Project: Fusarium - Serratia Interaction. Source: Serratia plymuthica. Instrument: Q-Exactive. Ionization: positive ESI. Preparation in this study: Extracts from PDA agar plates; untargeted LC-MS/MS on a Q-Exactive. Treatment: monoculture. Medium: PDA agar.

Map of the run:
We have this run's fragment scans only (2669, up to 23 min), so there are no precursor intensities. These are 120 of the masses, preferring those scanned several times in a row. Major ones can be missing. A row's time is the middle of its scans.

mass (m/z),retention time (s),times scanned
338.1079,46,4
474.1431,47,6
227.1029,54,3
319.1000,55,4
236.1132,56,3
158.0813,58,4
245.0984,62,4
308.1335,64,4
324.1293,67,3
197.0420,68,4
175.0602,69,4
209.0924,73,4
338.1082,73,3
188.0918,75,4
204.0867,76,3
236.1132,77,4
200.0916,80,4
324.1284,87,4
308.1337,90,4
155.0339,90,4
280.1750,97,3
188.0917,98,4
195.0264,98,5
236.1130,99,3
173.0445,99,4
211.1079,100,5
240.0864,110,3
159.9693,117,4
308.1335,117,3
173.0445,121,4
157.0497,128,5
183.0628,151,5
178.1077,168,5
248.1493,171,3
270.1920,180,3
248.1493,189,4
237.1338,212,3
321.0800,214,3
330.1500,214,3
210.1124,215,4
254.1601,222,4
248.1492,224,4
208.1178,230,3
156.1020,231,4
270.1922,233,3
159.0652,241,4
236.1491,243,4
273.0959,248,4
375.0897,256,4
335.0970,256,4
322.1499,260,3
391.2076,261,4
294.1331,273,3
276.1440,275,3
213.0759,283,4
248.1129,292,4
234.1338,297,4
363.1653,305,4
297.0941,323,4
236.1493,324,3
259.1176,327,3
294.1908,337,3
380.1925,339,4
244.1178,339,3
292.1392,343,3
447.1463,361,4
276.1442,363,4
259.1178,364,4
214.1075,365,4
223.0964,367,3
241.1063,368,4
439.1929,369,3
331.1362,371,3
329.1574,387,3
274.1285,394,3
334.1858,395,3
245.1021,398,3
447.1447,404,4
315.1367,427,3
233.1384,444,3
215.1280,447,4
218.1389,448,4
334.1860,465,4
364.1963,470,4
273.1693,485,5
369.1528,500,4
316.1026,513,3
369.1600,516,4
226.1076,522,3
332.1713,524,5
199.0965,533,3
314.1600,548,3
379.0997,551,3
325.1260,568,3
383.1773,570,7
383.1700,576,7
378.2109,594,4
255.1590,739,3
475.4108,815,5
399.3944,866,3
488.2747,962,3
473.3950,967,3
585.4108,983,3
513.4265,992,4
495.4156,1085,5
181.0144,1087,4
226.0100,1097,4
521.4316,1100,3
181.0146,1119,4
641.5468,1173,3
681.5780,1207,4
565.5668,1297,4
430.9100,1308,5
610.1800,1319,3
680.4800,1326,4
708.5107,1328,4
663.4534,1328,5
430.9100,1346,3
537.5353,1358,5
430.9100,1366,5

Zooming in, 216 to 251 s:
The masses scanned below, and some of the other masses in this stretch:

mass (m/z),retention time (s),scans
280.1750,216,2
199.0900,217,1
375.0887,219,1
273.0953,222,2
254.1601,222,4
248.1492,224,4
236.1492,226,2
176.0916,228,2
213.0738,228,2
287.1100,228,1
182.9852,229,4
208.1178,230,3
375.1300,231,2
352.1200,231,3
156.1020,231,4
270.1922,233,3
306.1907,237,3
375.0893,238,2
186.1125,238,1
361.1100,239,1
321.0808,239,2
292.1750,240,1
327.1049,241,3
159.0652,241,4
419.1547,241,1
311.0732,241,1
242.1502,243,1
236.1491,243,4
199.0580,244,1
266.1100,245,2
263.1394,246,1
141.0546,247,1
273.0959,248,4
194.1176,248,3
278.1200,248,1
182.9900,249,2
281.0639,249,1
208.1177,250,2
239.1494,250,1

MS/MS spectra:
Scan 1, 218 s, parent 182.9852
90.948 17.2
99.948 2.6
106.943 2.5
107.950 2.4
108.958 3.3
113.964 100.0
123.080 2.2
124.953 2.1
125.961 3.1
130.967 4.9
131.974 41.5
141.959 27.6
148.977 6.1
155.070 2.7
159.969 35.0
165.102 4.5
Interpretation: Probably not a sample metabolite as such: iron adduct ion, FeC5H7N2O2+. Confidence 0.91.

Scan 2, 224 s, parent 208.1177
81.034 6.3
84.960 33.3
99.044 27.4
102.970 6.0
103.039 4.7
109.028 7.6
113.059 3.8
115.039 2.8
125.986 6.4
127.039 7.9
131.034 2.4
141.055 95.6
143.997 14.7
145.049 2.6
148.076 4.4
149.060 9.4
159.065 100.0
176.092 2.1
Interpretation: C8H18NO5+; most likely C8H14O5 as [M+NH4]+. No structure assigned. Confidence 0.97.
Possible structures for C8H14O5 [M+NH4]+ (probability): COCC1OC(C(=O)OC)CC1O (5%); dimethyl 2-(2-hydroxypropyl)propanedioate, COC(=O)C(CC(C)O)C(=O)OC (5%); methyl (2S,4R,6R)-4-hydroxy-6-methoxyoxane-2-carboxylate, COC(=O)C1CC(O)CC(OC)O1 (3%); other (87%)
Peak assignments: 159.065 C7H11O4+; 141.055 C7H9O3+; 127.039 C6H7O3+; 109.028 C6H5O2+; 103.039 C4H7O3+; 99.044 C5H7O2+; 81.034 C5H5O+

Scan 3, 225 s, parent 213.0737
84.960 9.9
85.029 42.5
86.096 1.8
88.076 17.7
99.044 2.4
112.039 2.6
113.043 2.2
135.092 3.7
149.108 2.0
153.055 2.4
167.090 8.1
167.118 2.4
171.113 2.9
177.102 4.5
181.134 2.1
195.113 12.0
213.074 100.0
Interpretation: Comes out with scan 2, and together they fit one molecule, C8H14O5, as [M+NH4]+ there and [M+Na]+ here. That would make the ion C8H14NaO5+.

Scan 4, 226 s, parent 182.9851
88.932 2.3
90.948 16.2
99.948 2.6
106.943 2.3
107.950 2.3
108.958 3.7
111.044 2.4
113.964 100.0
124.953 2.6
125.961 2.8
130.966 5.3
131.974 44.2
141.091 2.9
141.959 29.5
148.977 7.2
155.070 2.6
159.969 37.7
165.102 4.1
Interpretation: Likely inorganic or metal-containing ion. Confidence 0.80.

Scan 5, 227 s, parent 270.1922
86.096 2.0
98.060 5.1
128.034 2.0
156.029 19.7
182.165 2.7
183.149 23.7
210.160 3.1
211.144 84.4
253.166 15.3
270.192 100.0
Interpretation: Tentatively cyclo(L-Leu-Arg), CC(C)CC1NC(=O)C(CCCNC(=N)N)NC1=O or a related isomer (C12H23N5O2, [M+H]+). Confidence 0.51. Class: Carboxylic acids and derivatives.
Possible structures for C12H23N5O2 [M+H]+ (probability): cyclo(L-Leu-Arg), CC(C)CC1NC(=O)C(CCCNC(=N)N)NC1=O (36%); CCC(C)C1NC(=O)C(CCCNC(=N)N)NC1=O (in silico) (8%); other (56%)
Peak assignments: 270.192 C12H24N5O2+ (precursor); 253.166 C12H21N4O2+ (NH3 lost); 211.144 C11H19N2O2+ (CH5N3 lost); 183.149 C10H19N2O+ (C2H5N3O lost); 98.060 C5H8NO+

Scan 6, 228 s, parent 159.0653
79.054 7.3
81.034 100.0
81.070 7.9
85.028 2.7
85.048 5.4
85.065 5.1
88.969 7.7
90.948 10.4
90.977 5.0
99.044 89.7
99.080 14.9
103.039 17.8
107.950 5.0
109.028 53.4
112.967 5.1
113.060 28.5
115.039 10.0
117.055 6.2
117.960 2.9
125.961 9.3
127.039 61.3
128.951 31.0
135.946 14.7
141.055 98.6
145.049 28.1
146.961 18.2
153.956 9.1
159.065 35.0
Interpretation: Composition C7H11O4+; not identified further. Confidence 1.00.
Peak assignments: 159.065 C7H11O4+ (precursor); 145.049 C6H9O4+ (CH2 lost); 141.055 C7H9O3+ (H2O lost); 127.039 C6H7O3+ (CH4O lost); 117.055 C5H9O3+ (C2H2O lost); 115.039 C5H7O3+ (C2H4O lost); 113.060 C6H9O2+ (CH2O2 lost); 109.028 C6H5O2+; 103.039 C4H7O3+ (C3H4O lost); 99.044 C5H7O2+ (C2H4O2 lost); 85.065 C5H9O+ (C2H2O3 lost); 81.070 C6H9+ (CH2O4 lost); 81.034 C5H5O+ (C2H6O3 lost); 79.054 C6H7+ (CH4O4 lost)

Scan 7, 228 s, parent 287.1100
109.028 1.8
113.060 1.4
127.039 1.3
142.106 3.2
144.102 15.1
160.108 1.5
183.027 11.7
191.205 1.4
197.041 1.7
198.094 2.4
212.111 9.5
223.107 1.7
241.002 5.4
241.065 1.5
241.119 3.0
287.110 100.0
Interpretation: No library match. No confident formula. Fragments with one fitting formula: 160.108 C6H14N3O2+, 144.102 C7H14NO2+, 113.060 C6H9O2+.

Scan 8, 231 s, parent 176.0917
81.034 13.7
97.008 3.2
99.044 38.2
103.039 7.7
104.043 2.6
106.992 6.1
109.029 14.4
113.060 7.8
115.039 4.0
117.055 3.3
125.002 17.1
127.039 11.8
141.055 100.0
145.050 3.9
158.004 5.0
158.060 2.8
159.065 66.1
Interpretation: C7H14NO4+; most likely C7H10O4 as [M+NH4]+. No structure assigned. Confidence 0.97.
Peak assignments: 159.065 C7H11O4+ (NH3 lost); 141.055 C7H9O3+ (H2O + NH3 lost); 127.039 C6H7O3+; 113.060 C6H9O2+ (CH5NO2 lost); 109.029 C6H5O2+; 103.039 C4H7O3+ (C3H7NO lost); 99.044 C5H7O2+ (C2H7NO2 lost); 81.034 C5H5O+

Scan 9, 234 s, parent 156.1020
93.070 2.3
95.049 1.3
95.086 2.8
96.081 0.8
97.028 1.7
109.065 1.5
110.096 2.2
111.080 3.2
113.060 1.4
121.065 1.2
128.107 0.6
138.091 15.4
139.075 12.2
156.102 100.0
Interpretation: C8H14NO2+; most likely C8H13NO2 as [M+H]+. No structure assigned. Confidence 0.96.
Peak assignments: 156.102 C8H14NO2+ (precursor); 139.075 C8H11O2+ (NH3 lost); 138.091 C8H12NO+ (H2O lost); 121.065 C8H9O+ (H2O + NH3 lost); 113.060 C6H9O2+ (C2H5N lost); 111.080 C7H11O+ (CH3NO lost); 110.096 C7H12N+ (CH2O2 lost); 109.065 C7H9O+ (CH5NO lost); 97.028 C5H5O2+ (C3H9N lost); 96.081 C6H10N+ (C2H4O2 lost); 95.086 C7H11+ (CH3NO2 lost); 95.049 C6H7O+ (C2H7NO lost); 93.070 C7H9+ (CH5NO2 lost)

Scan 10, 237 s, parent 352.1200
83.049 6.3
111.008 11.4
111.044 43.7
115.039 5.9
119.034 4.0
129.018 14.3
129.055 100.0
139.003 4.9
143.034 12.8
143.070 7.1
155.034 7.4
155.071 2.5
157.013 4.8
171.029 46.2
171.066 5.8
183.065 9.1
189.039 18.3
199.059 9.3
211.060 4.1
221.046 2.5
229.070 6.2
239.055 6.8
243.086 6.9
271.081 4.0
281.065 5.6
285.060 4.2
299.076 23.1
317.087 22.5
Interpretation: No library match. Formula candidates: C11H23NNaO10+, score 0.09. Fragments with one fitting formula: 143.070 C7H11O3+, 115.039 C5H7O3+, 111.044 C6H7O2+, 111.008 C5H3O3+, 83.049 C5H7O+.

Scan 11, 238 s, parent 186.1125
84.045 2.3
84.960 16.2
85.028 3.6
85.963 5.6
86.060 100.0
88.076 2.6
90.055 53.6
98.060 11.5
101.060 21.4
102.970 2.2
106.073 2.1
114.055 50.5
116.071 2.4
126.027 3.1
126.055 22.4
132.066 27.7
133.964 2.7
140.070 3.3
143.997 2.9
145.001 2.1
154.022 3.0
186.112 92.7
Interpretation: C9H16NO3+; most likely C9H15NO3 as [M+H]+. No structure assigned. Confidence 0.73.
Peak assignments: 186.112 C9H16NO3+ (precursor); 132.066 C5H10NO3+ (C4H6 lost); 126.055 C6H8NO2+ (C3H8O lost); 114.055 C5H8NO2+ (C4H8O lost); 101.060 C5H9O2+ (C4H7NO lost); 98.060 C5H8NO+ (C4H8O2 lost); 90.055 C3H8NO2+ (C6H8O lost); 86.060 C4H8NO+

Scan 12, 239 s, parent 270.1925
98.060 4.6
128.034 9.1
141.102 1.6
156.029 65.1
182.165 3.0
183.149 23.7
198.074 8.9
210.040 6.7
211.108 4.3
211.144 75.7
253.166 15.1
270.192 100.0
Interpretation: C12H24N5O2+; most likely C12H23N5O2 as [M+H]+. No structure assigned. Confidence 0.79.
Possible structures for C12H23N5O2 [M+H]+ (probability): cyclo(L-Leu-Arg), CC(C)CC1NC(=O)C(CCCNC(=N)N)NC1=O (46%); CCC(C)C1NC(=O)C(CCCNC(=N)N)NC1=O (in silico) (4%); other (50%)
Peak assignments: 270.192 C12H24N5O2+ (precursor); 253.166 C12H21N4O2+ (NH3 lost); 211.144 C11H19N2O2+ (CH5N3 lost); 183.149 C10H19N2O+ (C2H5N3O lost); 98.060 C5H8NO+

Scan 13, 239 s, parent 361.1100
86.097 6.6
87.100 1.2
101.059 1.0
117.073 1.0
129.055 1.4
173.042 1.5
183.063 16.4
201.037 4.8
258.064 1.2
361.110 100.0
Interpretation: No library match. Formula candidates: C11H25N2O7S2+, score 0.37. Fragments with one fitting formula: 129.055 C6H9O3+, 86.097 C5H12N+. Often a marker: 86.097 (leucine or isoleucine immonium); isomers are possible.

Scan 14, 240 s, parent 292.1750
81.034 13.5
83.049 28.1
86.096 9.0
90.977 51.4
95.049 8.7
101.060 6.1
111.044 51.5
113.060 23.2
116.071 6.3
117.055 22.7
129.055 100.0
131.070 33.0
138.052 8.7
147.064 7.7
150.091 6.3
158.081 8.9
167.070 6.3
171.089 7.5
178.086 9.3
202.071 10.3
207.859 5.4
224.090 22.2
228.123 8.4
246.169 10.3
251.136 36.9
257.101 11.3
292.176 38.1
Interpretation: C12H23N5NaO2+; most likely C12H23N5O2 as [M+Na]+. No structure assigned. This ion alone may not settle the call. Confidence 0.76.
Peak assignments: 292.176 C12H23N5NaO2+ (precursor); 246.169 C11H21N5Na+ (CH2O2 lost); 178.086 C10H12NO2+; 171.089 C9H12N2Na+; 150.091 C9H12NO+; 147.064 C5H8N4Na+; 138.052 C5H9NNaO2+; 129.055 C7H8NNa+•; 116.071 C5H10NO2+; 113.060 C6H9O2+; 111.044 C6H7O2+; 101.060 C5H9O2+; 95.049 C6H7O+; 86.096 C5H12N+; 83.049 C5H7O+; 81.034 C5H5O+

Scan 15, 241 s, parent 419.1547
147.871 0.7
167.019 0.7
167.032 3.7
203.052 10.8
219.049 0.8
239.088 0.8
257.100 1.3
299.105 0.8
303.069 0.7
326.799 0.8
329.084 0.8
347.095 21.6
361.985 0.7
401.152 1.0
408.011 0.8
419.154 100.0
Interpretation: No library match. Formula candidates: C16H28NaO11+, score 0.09.

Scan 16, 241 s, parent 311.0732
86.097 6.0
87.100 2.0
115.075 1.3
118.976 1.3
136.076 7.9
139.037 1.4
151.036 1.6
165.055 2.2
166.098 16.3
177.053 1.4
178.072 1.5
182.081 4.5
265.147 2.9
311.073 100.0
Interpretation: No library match. No confident formula. Fragments with one fitting formula: 115.075 C6H11O2+, 86.097 C5H12N+. Often a marker: 86.097 (leucine or isoleucine immonium); isomers are possible.

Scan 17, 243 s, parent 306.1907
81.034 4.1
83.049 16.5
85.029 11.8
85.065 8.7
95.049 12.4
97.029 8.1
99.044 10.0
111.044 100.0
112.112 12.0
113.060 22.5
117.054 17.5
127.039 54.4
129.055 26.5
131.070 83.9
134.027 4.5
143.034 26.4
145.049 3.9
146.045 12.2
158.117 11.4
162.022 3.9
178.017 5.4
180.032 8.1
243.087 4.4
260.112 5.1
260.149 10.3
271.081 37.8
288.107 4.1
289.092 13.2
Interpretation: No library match. No confident formula. Neutral losses: C2H6O to 260.149. Fragments with one fitting formula: 131.070 C6H11O3+, 129.055 C6H9O3+, 117.054 C5H9O3+, 112.112 C7H14N+, 97.029 C5H5O2+, 95.049 C6H7O+, 85.065 C5H9O+, 85.029 C4H5O2+, 83.049 C5H7O+.

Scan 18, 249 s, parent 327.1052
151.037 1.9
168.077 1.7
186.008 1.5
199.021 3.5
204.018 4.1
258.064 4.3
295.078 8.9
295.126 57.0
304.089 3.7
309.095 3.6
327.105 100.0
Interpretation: Best ion formula, uncertain: C13H20NaO8+. A better scan would help confirm this.

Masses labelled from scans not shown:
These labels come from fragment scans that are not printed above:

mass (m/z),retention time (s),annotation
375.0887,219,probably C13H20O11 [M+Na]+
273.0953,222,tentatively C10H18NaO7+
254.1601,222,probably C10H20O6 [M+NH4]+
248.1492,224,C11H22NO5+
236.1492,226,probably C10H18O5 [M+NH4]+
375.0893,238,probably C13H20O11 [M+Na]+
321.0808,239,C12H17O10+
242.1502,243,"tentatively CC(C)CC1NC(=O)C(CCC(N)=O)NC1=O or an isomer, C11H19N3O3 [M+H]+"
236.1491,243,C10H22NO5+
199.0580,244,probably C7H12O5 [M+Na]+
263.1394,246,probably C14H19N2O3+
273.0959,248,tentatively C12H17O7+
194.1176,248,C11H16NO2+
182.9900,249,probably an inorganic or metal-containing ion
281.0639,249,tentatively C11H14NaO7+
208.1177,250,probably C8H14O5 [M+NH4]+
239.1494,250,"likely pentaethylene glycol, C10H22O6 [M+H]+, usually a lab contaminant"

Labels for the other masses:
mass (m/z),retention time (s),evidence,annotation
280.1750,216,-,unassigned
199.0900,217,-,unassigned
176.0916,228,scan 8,probably C7H10O4 [M+NH4]+
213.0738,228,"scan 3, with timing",probably [M+Na]+ of the molecule that gives 208.1178 (C8H14O5)
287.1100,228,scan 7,unassigned
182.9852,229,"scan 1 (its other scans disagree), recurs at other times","probably an iron adduct ion (perhaps background, or a peak's tail)"
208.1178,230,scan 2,probably C8H14O5 [M+NH4]+
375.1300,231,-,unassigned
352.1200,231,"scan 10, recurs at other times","unassigned (perhaps background, or a peak's tail)"
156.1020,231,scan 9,probably C8H13NO2 [M+H]+
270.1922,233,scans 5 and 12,"tentatively cyclo(L-Leu-Arg) or an isomer, C12H23N5O2 [M+H]+"
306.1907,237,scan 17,unassigned
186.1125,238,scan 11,probably C9H15NO3 [M+H]+
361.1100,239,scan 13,unassigned
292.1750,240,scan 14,probably C12H23N5O2 [M+Na]+
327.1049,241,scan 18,tentatively C13H20NaO8+
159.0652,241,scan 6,C7H11O4+
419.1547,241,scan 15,unassigned
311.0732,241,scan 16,unassigned
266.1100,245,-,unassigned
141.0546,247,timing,probably [M+H-2H2O]+ of the molecule that gives 199.0580 (C7H12O5)
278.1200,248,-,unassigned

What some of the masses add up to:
- At 230 s, 2 masses probably come from one molecule, C8H14O5: 208.1178 [M+NH4]+ and 213.0738 [M+Na]+.
- At 244 s, 2 masses probably come from one molecule, C7H12O5: 199.0580 [M+Na]+ and 141.0546 [M+H-2H2O]+.